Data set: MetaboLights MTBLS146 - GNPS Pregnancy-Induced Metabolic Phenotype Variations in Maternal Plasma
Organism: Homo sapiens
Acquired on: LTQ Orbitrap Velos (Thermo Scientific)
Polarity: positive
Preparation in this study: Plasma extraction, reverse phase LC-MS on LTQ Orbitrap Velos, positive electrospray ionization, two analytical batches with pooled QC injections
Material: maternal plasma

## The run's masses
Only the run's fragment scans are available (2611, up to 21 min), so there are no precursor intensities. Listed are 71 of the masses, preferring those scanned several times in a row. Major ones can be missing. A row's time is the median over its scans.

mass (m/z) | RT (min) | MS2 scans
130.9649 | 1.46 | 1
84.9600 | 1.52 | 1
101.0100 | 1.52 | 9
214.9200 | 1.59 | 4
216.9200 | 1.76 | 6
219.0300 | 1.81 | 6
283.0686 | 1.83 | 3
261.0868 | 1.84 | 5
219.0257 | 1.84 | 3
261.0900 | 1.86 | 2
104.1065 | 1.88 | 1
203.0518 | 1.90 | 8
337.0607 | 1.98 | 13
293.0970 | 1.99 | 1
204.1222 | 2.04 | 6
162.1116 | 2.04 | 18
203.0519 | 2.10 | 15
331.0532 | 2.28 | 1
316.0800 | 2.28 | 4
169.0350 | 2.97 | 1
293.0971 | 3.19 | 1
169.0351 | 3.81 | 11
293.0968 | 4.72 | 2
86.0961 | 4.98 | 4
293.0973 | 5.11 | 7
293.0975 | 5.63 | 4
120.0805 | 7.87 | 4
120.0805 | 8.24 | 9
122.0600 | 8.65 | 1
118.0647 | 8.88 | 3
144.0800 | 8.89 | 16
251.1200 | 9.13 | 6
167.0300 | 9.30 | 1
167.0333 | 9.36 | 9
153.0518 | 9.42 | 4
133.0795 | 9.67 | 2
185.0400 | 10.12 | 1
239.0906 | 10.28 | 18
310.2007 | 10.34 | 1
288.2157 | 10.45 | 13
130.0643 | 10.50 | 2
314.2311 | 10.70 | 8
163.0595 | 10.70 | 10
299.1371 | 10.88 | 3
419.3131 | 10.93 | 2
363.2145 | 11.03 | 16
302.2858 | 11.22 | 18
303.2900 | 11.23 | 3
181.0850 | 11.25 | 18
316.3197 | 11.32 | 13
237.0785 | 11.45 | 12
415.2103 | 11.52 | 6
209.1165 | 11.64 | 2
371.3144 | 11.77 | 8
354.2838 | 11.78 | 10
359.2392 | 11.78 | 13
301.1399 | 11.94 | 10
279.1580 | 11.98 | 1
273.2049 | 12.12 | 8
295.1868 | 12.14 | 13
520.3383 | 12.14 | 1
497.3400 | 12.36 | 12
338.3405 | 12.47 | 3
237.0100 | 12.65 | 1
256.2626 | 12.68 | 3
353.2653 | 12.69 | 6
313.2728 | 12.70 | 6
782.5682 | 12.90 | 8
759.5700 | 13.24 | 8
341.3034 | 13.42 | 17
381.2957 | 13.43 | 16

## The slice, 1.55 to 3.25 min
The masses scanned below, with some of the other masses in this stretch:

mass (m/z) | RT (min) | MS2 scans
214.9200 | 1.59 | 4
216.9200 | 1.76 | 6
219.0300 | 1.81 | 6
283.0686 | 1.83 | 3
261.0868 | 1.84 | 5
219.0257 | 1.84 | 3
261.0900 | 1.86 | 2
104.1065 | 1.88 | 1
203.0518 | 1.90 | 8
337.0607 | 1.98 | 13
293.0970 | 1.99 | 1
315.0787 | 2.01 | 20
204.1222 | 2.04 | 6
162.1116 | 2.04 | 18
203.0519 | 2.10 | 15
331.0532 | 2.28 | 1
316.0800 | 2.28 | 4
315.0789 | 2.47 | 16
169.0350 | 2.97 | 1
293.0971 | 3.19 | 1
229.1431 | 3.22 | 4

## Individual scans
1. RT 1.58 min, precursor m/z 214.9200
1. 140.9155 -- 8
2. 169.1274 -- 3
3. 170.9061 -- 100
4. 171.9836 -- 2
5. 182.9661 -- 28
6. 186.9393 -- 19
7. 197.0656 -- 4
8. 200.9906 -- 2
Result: Likely inorganic or metal-containing ion.

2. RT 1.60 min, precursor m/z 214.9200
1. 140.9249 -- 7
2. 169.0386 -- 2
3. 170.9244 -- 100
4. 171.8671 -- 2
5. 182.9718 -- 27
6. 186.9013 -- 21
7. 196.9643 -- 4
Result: Likely inorganic or metal-containing ion. A better scan would help confirm this.

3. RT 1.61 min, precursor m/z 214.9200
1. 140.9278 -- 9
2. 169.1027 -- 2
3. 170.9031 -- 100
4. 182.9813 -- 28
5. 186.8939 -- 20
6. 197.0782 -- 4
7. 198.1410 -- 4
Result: Likely inorganic or metal-containing ion. A better scan would help confirm this.

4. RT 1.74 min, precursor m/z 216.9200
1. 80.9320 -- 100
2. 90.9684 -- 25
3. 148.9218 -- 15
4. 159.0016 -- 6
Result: Likely inorganic or metal-containing ion. A better scan would help confirm this.

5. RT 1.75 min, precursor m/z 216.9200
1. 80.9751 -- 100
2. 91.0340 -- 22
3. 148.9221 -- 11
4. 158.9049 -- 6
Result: Likely inorganic or metal-containing ion.

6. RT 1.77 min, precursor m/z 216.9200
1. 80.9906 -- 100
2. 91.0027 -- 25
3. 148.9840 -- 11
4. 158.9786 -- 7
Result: Likely inorganic or metal-containing ion. A better scan would help confirm this.

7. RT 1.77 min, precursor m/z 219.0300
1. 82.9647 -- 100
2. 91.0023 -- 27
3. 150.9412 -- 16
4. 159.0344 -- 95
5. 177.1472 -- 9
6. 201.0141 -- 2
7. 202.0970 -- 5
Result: Likely inorganic or metal-containing ion. A better scan would help confirm this.

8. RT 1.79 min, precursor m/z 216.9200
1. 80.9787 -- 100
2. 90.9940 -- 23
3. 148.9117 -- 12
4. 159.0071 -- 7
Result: Likely inorganic or metal-containing ion.

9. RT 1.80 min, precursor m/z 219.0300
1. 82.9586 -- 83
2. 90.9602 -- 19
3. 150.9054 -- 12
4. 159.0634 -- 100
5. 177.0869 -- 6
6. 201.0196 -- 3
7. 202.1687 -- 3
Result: Likely inorganic or metal-containing ion. A better scan would help confirm this.

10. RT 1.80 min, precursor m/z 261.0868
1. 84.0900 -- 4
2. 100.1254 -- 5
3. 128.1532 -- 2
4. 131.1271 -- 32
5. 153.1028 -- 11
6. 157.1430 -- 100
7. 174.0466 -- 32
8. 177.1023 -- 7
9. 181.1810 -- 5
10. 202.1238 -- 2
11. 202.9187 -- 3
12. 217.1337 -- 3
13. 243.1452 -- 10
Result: Ion formula C8H18N2NaO4S+; adduct and structure open. A better scan would help confirm this. Some main peaks are unassigned, so the spectrum may be mixed.

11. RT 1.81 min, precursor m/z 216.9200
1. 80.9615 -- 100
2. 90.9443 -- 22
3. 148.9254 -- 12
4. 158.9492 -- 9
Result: Likely inorganic or metal-containing ion.

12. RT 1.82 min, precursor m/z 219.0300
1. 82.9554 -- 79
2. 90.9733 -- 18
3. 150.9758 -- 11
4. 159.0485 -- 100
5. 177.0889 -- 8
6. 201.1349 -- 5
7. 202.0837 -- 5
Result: Likely inorganic or metal-containing ion. A better scan would help confirm this.

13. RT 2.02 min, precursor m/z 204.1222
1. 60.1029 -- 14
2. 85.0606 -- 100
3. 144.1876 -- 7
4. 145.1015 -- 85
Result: Ion formula C9H18NO4+; adduct and structure open. A better scan would help confirm this. Some main peaks are unassigned, so the spectrum may be mixed.

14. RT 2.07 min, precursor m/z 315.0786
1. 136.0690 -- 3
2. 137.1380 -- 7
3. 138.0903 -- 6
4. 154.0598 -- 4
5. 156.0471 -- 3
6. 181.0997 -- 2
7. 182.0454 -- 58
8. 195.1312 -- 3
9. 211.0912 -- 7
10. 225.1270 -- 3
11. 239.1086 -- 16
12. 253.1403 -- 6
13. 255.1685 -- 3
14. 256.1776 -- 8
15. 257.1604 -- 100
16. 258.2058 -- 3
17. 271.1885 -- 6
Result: Tentative composition C10H16N2NaO8+. A better scan would help confirm this. Some main peaks are unassigned, so the spectrum may be mixed.

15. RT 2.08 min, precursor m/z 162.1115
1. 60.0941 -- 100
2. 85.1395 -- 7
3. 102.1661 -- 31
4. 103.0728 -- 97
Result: Tentative composition C7H16NO3+. A better scan would help confirm this. Some main peaks are unassigned, so the spectrum may be mixed.

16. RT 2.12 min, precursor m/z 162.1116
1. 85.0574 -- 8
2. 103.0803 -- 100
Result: Tentative composition C7H16NO3+. Some main peaks are unassigned, so the spectrum may be mixed.

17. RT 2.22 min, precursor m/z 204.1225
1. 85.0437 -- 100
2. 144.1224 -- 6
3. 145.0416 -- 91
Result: Ion formula C9H18NO4+; adduct and structure open. A better scan would help confirm this. Some main peaks are unassigned, so the spectrum may be mixed.

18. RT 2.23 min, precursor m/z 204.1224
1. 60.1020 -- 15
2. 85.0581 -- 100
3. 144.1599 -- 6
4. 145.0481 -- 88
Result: Ion formula C9H18NO4+; adduct and structure open. A better scan would help confirm this. Some main peaks are unassigned, so the spectrum may be mixed.

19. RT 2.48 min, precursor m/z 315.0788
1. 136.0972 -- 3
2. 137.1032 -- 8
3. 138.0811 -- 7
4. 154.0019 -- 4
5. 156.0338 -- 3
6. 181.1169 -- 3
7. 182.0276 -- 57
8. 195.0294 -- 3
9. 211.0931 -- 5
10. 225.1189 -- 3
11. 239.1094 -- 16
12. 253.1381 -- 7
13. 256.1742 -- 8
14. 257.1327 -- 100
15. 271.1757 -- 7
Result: Tentative composition C10H16N2NaO8+. A better scan would help confirm this. Some main peaks are unassigned, so the spectrum may be mixed.

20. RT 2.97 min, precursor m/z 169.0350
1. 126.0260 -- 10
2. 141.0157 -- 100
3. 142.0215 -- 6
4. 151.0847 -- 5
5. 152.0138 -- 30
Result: [M+H]+ of C5H4N4O3; best candidate, uncertain: Uric acid, O=c1[nH]c(=O)c2[nH]c(O)nc2[nH]1.
Ranked candidates for C5H4N4O3 [M+H]+:
Uric acid, O=c1[nH]c(=O)c2[nH]c(O)nc2[nH]1 0.62
none of these 0.38

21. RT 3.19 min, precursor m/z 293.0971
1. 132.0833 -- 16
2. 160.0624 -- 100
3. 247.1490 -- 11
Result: [M+H]+ of C10H16N2O8; best candidate, uncertain: EDTA, O=C(O)CN(CCN(CC(=O)O)CC(=O)O)CC(=O)O.
Ranked candidates for C10H16N2O8 [M+H]+:
EDTA, O=C(O)CN(CCN(CC(=O)O)CC(=O)O)CC(=O)O 0.52
none of these 0.48

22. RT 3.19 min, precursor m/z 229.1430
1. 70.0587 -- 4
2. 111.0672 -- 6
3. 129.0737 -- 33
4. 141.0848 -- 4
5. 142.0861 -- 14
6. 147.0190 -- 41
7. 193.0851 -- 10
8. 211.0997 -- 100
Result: Ion formula C12H21O4+; adduct and structure open. A better scan would help confirm this. Some main peaks are unassigned, so the spectrum may be mixed.

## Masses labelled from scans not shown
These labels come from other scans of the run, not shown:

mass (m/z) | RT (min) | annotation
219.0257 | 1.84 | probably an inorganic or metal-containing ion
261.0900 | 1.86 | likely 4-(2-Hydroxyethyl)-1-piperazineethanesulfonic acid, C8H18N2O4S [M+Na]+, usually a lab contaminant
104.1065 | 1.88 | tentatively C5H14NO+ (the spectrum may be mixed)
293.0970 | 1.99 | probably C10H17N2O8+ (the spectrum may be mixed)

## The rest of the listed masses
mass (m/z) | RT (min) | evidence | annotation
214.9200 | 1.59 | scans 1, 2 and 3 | probably an inorganic or metal-containing ion
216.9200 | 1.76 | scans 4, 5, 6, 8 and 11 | probably an inorganic or metal-containing ion
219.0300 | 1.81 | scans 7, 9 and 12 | probably an inorganic or metal-containing ion
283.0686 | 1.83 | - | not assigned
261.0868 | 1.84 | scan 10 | probably C8H18N2NaO4S+ (the spectrum may be mixed)
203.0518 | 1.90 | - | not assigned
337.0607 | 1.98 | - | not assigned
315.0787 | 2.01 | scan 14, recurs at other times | tentatively C10H16N2NaO8+ (the spectrum may be mixed) (perhaps background, or a peak's tail)
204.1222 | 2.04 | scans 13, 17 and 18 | probably C9H18NO4+ (the spectrum may be mixed)
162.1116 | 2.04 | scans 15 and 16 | tentatively C7H16NO3+ (the spectrum may be mixed)
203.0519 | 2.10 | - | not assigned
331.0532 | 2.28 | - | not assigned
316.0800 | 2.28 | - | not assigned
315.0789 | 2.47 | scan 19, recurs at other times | tentatively C10H16N2NaO8+ (the spectrum may be mixed) (perhaps background, or a peak's tail)
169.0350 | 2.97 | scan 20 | tentatively Uric acid, C5H4N4O3 [M+H]+
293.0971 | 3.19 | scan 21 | tentatively EDTA, C10H16N2O8 [M+H]+, usually a lab contaminant
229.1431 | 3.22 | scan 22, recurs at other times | probably C12H21O4+ (the spectrum may be mixed) (perhaps background, or a peak's tail)